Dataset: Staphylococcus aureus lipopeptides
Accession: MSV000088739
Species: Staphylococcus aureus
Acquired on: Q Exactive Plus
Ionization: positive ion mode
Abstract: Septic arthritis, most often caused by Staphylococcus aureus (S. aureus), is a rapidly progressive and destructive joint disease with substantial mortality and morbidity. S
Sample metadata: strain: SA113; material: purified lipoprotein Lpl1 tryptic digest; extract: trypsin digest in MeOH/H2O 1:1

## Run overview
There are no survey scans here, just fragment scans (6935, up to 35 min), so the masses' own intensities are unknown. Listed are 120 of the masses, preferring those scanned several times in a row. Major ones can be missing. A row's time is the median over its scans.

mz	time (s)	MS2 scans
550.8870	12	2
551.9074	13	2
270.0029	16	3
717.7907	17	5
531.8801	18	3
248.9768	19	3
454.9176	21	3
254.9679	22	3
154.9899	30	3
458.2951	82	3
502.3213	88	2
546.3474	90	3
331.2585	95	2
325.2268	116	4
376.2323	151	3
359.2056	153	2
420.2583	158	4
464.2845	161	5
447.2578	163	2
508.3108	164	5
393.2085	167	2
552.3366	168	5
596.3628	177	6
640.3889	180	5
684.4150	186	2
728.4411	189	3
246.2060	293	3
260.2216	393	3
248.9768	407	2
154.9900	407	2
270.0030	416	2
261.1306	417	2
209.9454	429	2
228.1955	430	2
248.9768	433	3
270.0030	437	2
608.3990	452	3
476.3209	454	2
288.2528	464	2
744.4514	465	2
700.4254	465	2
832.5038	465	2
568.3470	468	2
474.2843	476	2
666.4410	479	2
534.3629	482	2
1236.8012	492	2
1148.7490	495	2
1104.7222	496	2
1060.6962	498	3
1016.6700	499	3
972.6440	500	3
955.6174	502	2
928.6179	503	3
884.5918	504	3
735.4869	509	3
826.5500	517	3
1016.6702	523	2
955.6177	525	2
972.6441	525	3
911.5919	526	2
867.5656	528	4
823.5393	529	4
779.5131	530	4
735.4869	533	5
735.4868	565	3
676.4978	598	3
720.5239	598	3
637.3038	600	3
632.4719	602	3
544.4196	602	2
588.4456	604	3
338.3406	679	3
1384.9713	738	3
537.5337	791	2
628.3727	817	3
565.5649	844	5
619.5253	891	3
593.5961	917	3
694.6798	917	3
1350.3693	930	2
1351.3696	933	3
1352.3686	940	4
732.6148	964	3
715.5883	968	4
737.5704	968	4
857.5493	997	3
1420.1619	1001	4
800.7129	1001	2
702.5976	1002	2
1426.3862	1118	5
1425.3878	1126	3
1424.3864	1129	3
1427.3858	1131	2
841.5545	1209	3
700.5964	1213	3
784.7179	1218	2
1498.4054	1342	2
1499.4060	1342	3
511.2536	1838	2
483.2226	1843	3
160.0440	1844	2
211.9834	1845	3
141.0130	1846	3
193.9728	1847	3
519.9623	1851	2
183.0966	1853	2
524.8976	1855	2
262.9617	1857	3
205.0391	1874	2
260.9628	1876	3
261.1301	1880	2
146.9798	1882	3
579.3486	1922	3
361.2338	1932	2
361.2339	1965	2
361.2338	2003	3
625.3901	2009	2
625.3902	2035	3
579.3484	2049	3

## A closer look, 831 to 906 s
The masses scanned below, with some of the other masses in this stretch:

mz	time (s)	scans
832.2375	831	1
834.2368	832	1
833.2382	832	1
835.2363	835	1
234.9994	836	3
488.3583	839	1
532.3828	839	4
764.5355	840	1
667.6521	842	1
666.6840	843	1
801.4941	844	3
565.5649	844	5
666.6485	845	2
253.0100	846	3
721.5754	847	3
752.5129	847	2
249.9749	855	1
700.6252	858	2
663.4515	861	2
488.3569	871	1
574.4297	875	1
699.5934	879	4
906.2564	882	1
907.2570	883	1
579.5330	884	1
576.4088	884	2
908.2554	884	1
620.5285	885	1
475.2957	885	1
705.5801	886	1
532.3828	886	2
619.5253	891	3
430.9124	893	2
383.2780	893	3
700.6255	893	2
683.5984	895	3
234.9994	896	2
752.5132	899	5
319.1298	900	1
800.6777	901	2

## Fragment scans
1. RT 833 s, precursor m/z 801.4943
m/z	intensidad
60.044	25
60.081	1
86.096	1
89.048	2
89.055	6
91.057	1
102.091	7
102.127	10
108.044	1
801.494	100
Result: Ion formula C40H74NaO14+; adduct and structure open. Another ion of the same compound would help confirm this.

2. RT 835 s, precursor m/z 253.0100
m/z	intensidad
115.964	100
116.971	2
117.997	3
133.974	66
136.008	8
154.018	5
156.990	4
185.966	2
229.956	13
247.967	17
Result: Likely inorganic or metal-containing ion. Estimated probability 0.80.

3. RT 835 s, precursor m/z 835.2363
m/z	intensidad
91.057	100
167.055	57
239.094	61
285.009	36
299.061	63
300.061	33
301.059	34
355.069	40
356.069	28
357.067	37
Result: No annotation.

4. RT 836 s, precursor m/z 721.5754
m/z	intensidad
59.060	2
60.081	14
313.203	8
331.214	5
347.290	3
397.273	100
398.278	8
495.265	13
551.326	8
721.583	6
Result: Best ion formula, uncertain: C42H82NaO5S+. Another ion of the same compound would help confirm this. Estimated probability 0.71.
Annotated peaks: m/z 397.273 C21H42NaO3S+ | m/z 721.583 C42H82NaO5S+ precursor

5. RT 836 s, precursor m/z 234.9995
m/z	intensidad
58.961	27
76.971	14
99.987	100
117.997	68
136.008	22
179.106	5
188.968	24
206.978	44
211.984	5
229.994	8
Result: Likely inorganic or metal-containing ion. Estimated probability 0.80.

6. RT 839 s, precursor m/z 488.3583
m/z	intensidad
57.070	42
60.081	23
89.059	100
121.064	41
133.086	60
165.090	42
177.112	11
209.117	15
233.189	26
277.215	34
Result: Ion formula C26H50NO7+; adduct and structure open. Estimated probability 1.00.
Annotated peaks: m/z 57.070 C4H9+ | m/z 121.064 C8H9O+ | m/z 165.090 C10H13O2+ | m/z 209.117 C12H17O3+ | m/z 233.189 C16H25O+

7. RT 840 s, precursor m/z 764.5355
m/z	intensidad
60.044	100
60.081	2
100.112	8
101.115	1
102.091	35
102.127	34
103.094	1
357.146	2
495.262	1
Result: Small ions: 102.127 C6H16N+, 102.091 C5H12NO+, 100.112 C6H14N+, 60.044 C2H6NO+.

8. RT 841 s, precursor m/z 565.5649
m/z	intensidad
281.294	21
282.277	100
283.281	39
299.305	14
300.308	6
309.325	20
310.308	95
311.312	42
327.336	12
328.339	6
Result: Likely N-[2-(hexadecanoylamino)ethyl]octadecanamide, CCCCCCCCCCCCCCCCCC(=O)NCCNC(=O)CCCCCCCCCCCCCCC or a close isomer (C36H72N2O2, [M+H]+).

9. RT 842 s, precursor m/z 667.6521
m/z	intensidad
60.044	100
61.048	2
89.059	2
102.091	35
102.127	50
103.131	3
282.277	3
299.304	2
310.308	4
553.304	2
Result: Formula candidates: C42H87N2OS+ 0.17. Small ions: 102.127 C6H16N+, 102.091 C5H12NO+, 60.044 C2H6NO+.

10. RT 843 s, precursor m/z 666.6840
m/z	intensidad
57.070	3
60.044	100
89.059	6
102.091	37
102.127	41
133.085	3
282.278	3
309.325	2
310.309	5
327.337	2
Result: Formula candidates: C42H88N3O2+ 0.29. Small ions: 102.127 C6H16N+, 102.091 C5H12NO+, 89.059 C4H9O2+, 60.044 C2H6NO+.

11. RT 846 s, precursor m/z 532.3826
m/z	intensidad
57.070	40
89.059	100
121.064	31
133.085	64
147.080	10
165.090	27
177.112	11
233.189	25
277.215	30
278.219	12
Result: [M+NH4]+ of C28H50O8, probably CC(C)(C)CC(C)(C)c1ccc(OCCOCCOCCOCCOCCOCCOCCO)cc1. Estimated probability 0.78.
Ranked candidates for C28H50O8 [M+NH4]+: 0.78 CC(C)(C)CC(C)(C)c1ccc(OCCOCCOCCOCCOCCOCCOCCO)cc1 | 0.22 none of these
Annotated peaks: m/z 57.070 C4H9+ (*C(C)(C)C) | m/z 121.064 C8H9O+ | m/z 147.080 C10H11O+ | m/z 165.090 C10H13O2+ | m/z 233.189 C16H25O+ (*CCOc1ccc(C(C)(C)CC(C)(C)C)cc1) | m/z 277.215 C18H29O2+ (*CCOCCOc1ccc(C(C)(C)CC(C)(C)C)cc1)

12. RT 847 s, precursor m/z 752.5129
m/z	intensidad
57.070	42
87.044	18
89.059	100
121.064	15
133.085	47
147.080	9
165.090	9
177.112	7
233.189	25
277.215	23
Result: [M+NH4]+ of C38H70O13, probably CC(C)(C)CC(C)(C)c1ccc(OCCOCCOCCOCCOCCOCCOCCOCCOCCOCCOCCOCCO)cc1. Estimated probability 0.75. Likely class: Benzene and substituted derivatives.
Ranked candidates for C38H70O13 [M+NH4]+: 0.75 CC(C)(C)CC(C)(C)c1ccc(OCCOCCOCCOCCOCCOCCOCCOCCOCCOCCOCCOCCO)cc1 | 0.04 CCCCCCCCc1ccc(OCCOCCOCCOCCOCCOCCOCCOCCOCCOCCOCCOCCO)cc1 | 0.21 none of these
Annotated peaks: m/z 57.070 C4H9+ (*C(C)(C)C) | m/z 87.044 C4H7O2+ | m/z 89.059 C4H9O2+ (*CCOCCO) | m/z 121.064 C8H9O+ | m/z 133.085 C6H13O3+ (*CCOCCOCCO) | m/z 147.080 C10H11O+ | m/z 165.090 C10H13O2+ | m/z 177.112 C8H17O4+ (*CCOCCOCCOCCO) | m/z 233.189 C16H25O+ (*CCOc1ccc(C(C)(C)CC(C)(C)C)cc1) | m/z 277.215 C18H29O2+ (*CCOCCOc1ccc(C(C)(C)CC(C)(C)C)cc1)

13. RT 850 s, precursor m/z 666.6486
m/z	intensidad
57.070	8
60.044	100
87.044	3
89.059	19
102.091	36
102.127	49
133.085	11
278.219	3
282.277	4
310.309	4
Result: Small ions: 133.085 C6H13O3+, 102.127 C6H16N+, 102.091 C5H12NO+, 89.059 C4H9O2+, 60.044 C2H6NO+, 57.070 C4H9+.

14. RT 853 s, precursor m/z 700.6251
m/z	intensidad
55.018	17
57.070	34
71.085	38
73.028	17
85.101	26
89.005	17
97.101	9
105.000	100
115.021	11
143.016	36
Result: Best ion formula, uncertain: C42H86NO4S+. Estimated probability 0.52.
Ranked candidates for C42H82O4S [M+NH4]+: 0.22 octadecyl 3-(3-octadecoxy-3-oxopropyl)sulfanylpropanoate, CCCCCCCCCCCCCCCCCCOC(=O)CCSCCC(=O)OCCCCCCCCCCCCCCCCCC | 0.07 CC(C)CCCCCCCCCCCCCCCOC(=O)CCSCCC(=O)OCCCCCCCCCCCCCCCC(C)C | 0.05 CCCCCCCCC(CCCCCCCC)COC(=O)CCSCCC(=O)OCC(CCCCCCCC)CCCCCCCC | 0.03 CCCCCCCCCCC(CCCCCCCC)COC(=O)CCSCCC(=O)OCC(CCCCCC)CCCCCCCC | 0.63 none of these
Annotated peaks: m/z 55.018 C3H3O+ | m/z 57.070 C4H9+ | m/z 71.085 C5H11+ | m/z 73.028 C3H5O2+ | m/z 85.101 C6H13+ | m/z 89.005 C3H5OS+ | m/z 97.101 C7H13+ | m/z 105.000 C3H5O2S+ | m/z 115.021 C5H7OS+ | m/z 143.016 C6H7O2S+

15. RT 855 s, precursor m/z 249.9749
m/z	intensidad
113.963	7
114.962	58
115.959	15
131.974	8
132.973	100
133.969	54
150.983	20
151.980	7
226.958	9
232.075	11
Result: Likely inorganic or metal-containing ion. Estimated probability 0.80.

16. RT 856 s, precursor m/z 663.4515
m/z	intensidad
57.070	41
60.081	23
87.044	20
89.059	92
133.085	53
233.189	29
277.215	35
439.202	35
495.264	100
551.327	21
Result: C42H64O4P+; most likely C42H63O4P as [M+H]+. No structure assigned. Estimated probability 0.95.
Ranked candidates for C42H63O4P [M+H]+: 0.17 Tris(2,4-di-tert-butylphenyl)phosphate, CC(C)(C)c1ccc(OP(=O)(Oc2ccc(C(C)(C)C)cc2C(C)(C)C)Oc2ccc(C(C)(C)C)cc2C(C)(C)C)c(C(C)(C)C)c1 | 0.06 tris(3,5-ditert-butylphenyl) phosphate, CC(C)(C)c1cc(OP(=O)(Oc2cc(C(C)(C)C)cc(C(C)(C)C)c2)Oc2cc(C(C)(C)C)cc(C(C)(C)C)c2)cc(C(C)(C)C)c1 | 0.04 tris(2,5-ditert-butylphenyl) phosphate, CC(C)(C)c1ccc(C(C)(C)C)c(OP(=O)(Oc2cc(C(C)(C)C)ccc2C(C)(C)C)Oc2cc(C(C)(C)C)ccc2C(C)(C)C)c1 | 0.73 none of these
Annotated peaks: m/z 57.070 C4H9+ | m/z 233.189 C16H25O+ | m/z 439.202 C26H32O4P+ | m/z 495.264 C30H40O4P+ | m/z 551.327 C34H48O4P+

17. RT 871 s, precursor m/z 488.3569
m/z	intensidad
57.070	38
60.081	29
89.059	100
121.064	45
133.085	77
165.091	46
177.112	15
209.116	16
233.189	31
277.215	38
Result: Ion formula C26H50NO7+; adduct and structure open. Estimated probability 1.00.
Annotated peaks: m/z 57.070 C4H9+ | m/z 121.064 C8H9O+ | m/z 165.091 C10H13O2+ | m/z 209.116 C12H17O3+ | m/z 233.189 C16H25O+

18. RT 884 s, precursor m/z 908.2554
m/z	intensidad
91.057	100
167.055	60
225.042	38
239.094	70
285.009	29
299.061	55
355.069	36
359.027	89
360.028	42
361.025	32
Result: Likely siloxane background ion. Estimated probability 0.95.

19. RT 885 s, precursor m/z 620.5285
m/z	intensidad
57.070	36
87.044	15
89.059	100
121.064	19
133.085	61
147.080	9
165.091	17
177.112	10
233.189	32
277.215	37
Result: Small ions: 165.091 C10H13O2+, 133.085 C6H13O3+, 121.064 C8H9O+, 89.059 C4H9O2+, 87.044 C4H7O2+, 57.070 C4H9+.

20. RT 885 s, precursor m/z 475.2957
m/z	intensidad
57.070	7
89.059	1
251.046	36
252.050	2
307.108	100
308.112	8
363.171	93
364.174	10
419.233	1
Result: C28H44O4P+; most likely C28H43O4P as [M+H]+. No structure assigned. Estimated probability 0.90. Likely class: Organic phosphoric acids and derivatives.
Annotated peaks: m/z 57.070 C4H9+ | m/z 251.046 C12H12O4P+ | m/z 307.108 C16H20O4P+ | m/z 363.171 C20H28O4P+

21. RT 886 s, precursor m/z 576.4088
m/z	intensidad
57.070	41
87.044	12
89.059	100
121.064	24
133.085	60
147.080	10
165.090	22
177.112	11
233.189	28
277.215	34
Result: Tentatively Anapoe-X-114, CC(C)(C)CC(C)(C)c1ccc(OCCOCCOCCOCCOCCOCCOCCOCCO)cc1 or a related isomer (C30H54O9, [M+NH4]+). Estimated probability 0.52.
Ranked candidates for C30H54O9 [M+NH4]+: 0.38 Anapoe-X-114, CC(C)(C)CC(C)(C)c1ccc(OCCOCCOCCOCCOCCOCCOCCOCCO)cc1 | 0.11 CCCCCCCCc1ccc(OCCOCCOCCOCCOCCOCCOCCOCCO)cc1 | 0.51 none of these
Annotated peaks: m/z 57.070 C4H9+ | m/z 87.044 C4H7O2+ | m/z 89.059 C4H9O2+ | m/z 121.064 C8H9O+ | m/z 133.085 C6H13O3+ | m/z 147.080 C10H11O+ | m/z 165.090 C10H13O2+ | m/z 177.112 C8H17O4+ | m/z 233.189 C16H25O+ | m/z 277.215 C18H29O2+

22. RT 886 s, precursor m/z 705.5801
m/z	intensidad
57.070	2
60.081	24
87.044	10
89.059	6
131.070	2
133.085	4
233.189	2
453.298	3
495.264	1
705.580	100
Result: Small ions: 133.085 C6H13O3+, 131.070 C6H11O3+, 89.059 C4H9O2+, 87.044 C4H7O2+, 60.081 C3H10N+, 57.070 C4H9+.

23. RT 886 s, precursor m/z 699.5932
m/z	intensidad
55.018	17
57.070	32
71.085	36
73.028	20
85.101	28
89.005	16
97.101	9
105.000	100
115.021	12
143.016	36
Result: Best ion formula, uncertain: C42H83O5S+. A better scan would help confirm this. Estimated probability 0.70.
Ranked candidates for C42H82O5S [M+H]+: 0.17 octadecyl 3-(3-octadecoxy-3-oxopropyl)sulfinylpropanoate, CCCCCCCCCCCCCCCCCCOC(=O)CCS(=O)CCC(=O)OCCCCCCCCCCCCCCCCCC | 0.83 none of these
Annotated peaks: m/z 55.018 C3H3O+ | m/z 57.070 C4H9+ | m/z 71.085 C5H11+ | m/z 73.028 C3H5O2+ | m/z 85.101 C6H13+ | m/z 89.005 C3H5OS+ | m/z 97.101 C7H13+ | m/z 105.000 C3H5O2S+ | m/z 115.021 C5H7OS+ | m/z 143.016 C6H7O2S+

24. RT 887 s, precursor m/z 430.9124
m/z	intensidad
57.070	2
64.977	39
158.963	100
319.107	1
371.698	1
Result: Likely salt cluster ion. Estimated probability 0.65.

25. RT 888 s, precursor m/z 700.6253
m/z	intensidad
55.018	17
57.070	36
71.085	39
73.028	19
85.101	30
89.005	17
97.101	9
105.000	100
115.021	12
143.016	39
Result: Best ion formula, uncertain: C42H86NO4S+. Estimated probability 0.52.
Ranked candidates for C42H82O4S [M+NH4]+: 0.22 octadecyl 3-(3-octadecoxy-3-oxopropyl)sulfanylpropanoate, CCCCCCCCCCCCCCCCCCOC(=O)CCSCCC(=O)OCCCCCCCCCCCCCCCCCC | 0.07 CC(C)CCCCCCCCCCCCCCCOC(=O)CCSCCC(=O)OCCCCCCCCCCCCCCCC(C)C | 0.05 CCCCCCCCC(CCCCCCCC)COC(=O)CCSCCC(=O)OCC(CCCCCCCC)CCCCCCCC | 0.03 CCCCCCCCCCC(CCCCCCCC)COC(=O)CCSCCC(=O)OCC(CCCCCC)CCCCCCCC | 0.63 none of these
Annotated peaks: m/z 55.018 C3H3O+ | m/z 57.070 C4H9+ | m/z 71.085 C5H11+ | m/z 73.028 C3H5O2+ | m/z 85.101 C6H13+ | m/z 89.005 C3H5OS+ | m/z 97.101 C7H13+ | m/z 105.000 C3H5O2S+ | m/z 115.021 C5H7OS+ | m/z 143.016 C6H7O2S+

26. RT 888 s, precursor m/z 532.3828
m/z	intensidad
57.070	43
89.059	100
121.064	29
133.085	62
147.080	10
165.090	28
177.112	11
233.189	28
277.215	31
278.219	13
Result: [M+NH4]+ of C28H50O8, probably CC(C)(C)CC(C)(C)c1ccc(OCCOCCOCCOCCOCCOCCOCCO)cc1. Estimated probability 0.78. Likely class: Benzene and substituted derivatives.
Ranked candidates for C28H50O8 [M+NH4]+: 0.78 CC(C)(C)CC(C)(C)c1ccc(OCCOCCOCCOCCOCCOCCOCCO)cc1 | 0.22 none of these
Annotated peaks: m/z 57.070 C4H9+ (*C(C)(C)C) | m/z 121.064 C8H9O+ | m/z 147.080 C10H11O+ | m/z 165.090 C10H13O2+ | m/z 233.189 C16H25O+ (*CCOc1ccc(C(C)(C)CC(C)(C)C)cc1) | m/z 277.215 C18H29O2+ (*CCOCCOc1ccc(C(C)(C)CC(C)(C)C)cc1)

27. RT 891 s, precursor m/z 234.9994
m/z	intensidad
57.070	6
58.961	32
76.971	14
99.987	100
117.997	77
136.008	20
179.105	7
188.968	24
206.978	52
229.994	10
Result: Likely inorganic or metal-containing ion. Estimated probability 0.80.

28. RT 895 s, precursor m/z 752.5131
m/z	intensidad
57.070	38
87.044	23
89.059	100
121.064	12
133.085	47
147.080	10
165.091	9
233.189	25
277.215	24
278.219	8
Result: [M+NH4]+ of C38H70O13, probably CC(C)(C)CC(C)(C)c1ccc(OCCOCCOCCOCCOCCOCCOCCOCCOCCOCCOCCOCCO)cc1. Estimated probability 0.75.
Ranked candidates for C38H70O13 [M+NH4]+: 0.75 CC(C)(C)CC(C)(C)c1ccc(OCCOCCOCCOCCOCCOCCOCCOCCOCCOCCOCCOCCO)cc1 | 0.04 CCCCCCCCc1ccc(OCCOCCOCCOCCOCCOCCOCCOCCOCCOCCOCCOCCO)cc1 | 0.21 none of these
Annotated peaks: m/z 57.070 C4H9+ (*C(C)(C)C) | m/z 87.044 C4H7O2+ | m/z 89.059 C4H9O2+ (*CCOCCO) | m/z 121.064 C8H9O+ | m/z 133.085 C6H13O3+ (*CCOCCOCCO) | m/z 147.080 C10H11O+ | m/z 165.091 C10H13O2+ | m/z 233.189 C16H25O+ (*CCOc1ccc(C(C)(C)CC(C)(C)C)cc1) | m/z 277.215 C18H29O2+ (*CCOCCOc1ccc(C(C)(C)CC(C)(C)C)cc1)

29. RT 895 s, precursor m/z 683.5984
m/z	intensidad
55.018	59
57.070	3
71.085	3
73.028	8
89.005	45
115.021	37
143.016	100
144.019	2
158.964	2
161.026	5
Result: Formula candidates: C42H83O4S+ 0.12. Small ions: 73.028 C3H5O2+, 55.018 C3H3O+.

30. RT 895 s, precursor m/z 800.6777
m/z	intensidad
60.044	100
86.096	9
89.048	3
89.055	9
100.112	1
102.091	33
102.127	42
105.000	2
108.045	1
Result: Small ions: 102.127 C6H16N+, 102.091 C5H12NO+, 86.096 C5H12N+, 60.044 C2H6NO+.

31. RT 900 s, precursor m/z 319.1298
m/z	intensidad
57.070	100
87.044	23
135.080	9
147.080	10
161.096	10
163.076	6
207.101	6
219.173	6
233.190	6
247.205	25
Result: Formula candidates: C14H24O6P+ 0.30. Small ions: 135.080 C9H11O+, 87.044 C4H7O2+, 57.070 C4H9+.

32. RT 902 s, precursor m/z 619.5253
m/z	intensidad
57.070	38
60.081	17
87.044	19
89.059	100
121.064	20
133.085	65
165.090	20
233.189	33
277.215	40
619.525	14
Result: Formula candidates: C34H71N2O7+ 0.16. Small ions: 133.085 C6H13O3+, 121.064 C8H9O+, 89.059 C4H9O2+, 87.044 C4H7O2+, 60.081 C3H10N+, 57.070 C4H9+.

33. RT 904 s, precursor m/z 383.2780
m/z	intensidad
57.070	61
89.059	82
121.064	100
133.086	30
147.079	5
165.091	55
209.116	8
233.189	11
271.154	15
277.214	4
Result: Ion formula C22H39O5+; adduct and structure open. Estimated probability 1.00. Likely class: Benzene and substituted derivatives.
Annotated peaks: m/z 57.070 C4H9+ | m/z 121.064 C8H9O+ | m/z 147.079 C10H11O+ | m/z 165.091 C10H13O2+ | m/z 209.116 C12H17O3+ | m/z 233.189 C16H25O+ | m/z 271.154 C14H23O5+ | m/z 277.214 C18H29O2+

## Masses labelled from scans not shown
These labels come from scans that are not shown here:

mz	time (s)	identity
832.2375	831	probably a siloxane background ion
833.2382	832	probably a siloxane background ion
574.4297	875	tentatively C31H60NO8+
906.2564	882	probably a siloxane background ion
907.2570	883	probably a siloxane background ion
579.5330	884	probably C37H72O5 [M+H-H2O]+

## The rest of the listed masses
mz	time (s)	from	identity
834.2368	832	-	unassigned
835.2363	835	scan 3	unassigned
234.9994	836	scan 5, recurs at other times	probably an inorganic or metal-containing ion (perhaps background, or a peak's tail)
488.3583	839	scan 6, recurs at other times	C26H50NO7+ (perhaps background, or a peak's tail)
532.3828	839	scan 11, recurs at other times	likely CC(C)(C)CC(C)(C)c1ccc(OCCOCCOCCOCCOCCOCCOCCO)cc1, C28H50O8 [M+NH4]+, usually a lab contaminant (perhaps background, or a peak's tail)
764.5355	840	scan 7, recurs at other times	unassigned (perhaps background, or a peak's tail)
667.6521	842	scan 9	unassigned
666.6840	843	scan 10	unassigned
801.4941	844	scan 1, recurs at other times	probably C40H74NaO14+ (perhaps background, or a peak's tail)
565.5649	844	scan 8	likely N-[2-(hexadecanoylamino)ethyl]octadecanamide or an isomer, C36H72N2O2 [M+H]+, usually a lab contaminant
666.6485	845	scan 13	unassigned
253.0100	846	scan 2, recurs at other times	probably an inorganic or metal-containing ion (perhaps background, or a peak's tail)
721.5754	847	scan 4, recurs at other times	tentatively C42H82NaO5S+ (perhaps background, or a peak's tail)
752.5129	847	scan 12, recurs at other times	likely CC(C)(C)CC(C)(C)c1ccc(OCCOCCOCCOCCOCCOCCOCCOCCOCCOCCOCCOCCO)cc1, C38H70O13 [M+NH4]+, usually a lab contaminant (perhaps background, or a peak's tail)
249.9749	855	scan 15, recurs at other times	probably an inorganic or metal-containing ion (perhaps background, or a peak's tail)
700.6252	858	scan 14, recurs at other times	tentatively C42H86NO4S+ (perhaps background, or a peak's tail)
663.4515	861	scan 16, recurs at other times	probably C42H63O4P [M+H]+ (perhaps background, or a peak's tail)
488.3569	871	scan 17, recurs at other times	C26H50NO7+ (perhaps background, or a peak's tail)
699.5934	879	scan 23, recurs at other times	tentatively C42H83O5S+ (perhaps background, or a peak's tail)
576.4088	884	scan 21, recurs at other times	tentatively Anapoe-X-114 or an isomer, C30H54O9 [M+NH4]+, usually a lab contaminant (perhaps background, or a peak's tail)
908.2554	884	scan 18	probably a siloxane background ion
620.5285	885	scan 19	unassigned
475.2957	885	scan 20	probably C28H43O4P [M+H]+
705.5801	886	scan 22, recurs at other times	unassigned (perhaps background, or a peak's tail)
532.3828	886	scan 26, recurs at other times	likely CC(C)(C)CC(C)(C)c1ccc(OCCOCCOCCOCCOCCOCCOCCO)cc1, C28H50O8 [M+NH4]+, usually a lab contaminant (perhaps background, or a peak's tail)
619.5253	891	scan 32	unassigned
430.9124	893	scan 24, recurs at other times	probably a salt cluster ion (perhaps background, or a peak's tail)
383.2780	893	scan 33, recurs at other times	C22H39O5+ (perhaps background, or a peak's tail)
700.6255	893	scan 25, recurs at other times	tentatively C42H86NO4S+ (perhaps background, or a peak's tail)
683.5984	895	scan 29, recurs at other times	unassigned (perhaps background, or a peak's tail)
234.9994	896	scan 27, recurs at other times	probably an inorganic or metal-containing ion (perhaps background, or a peak's tail)
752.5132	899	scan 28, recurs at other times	likely CC(C)(C)CC(C)(C)c1ccc(OCCOCCOCCOCCOCCOCCOCCOCCOCCOCCOCCOCCO)cc1, C38H70O13 [M+NH4]+, usually a lab contaminant (perhaps background, or a peak's tail)
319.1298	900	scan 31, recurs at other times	unassigned (perhaps background, or a peak's tail)
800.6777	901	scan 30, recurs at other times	unassigned (perhaps background, or a peak's tail)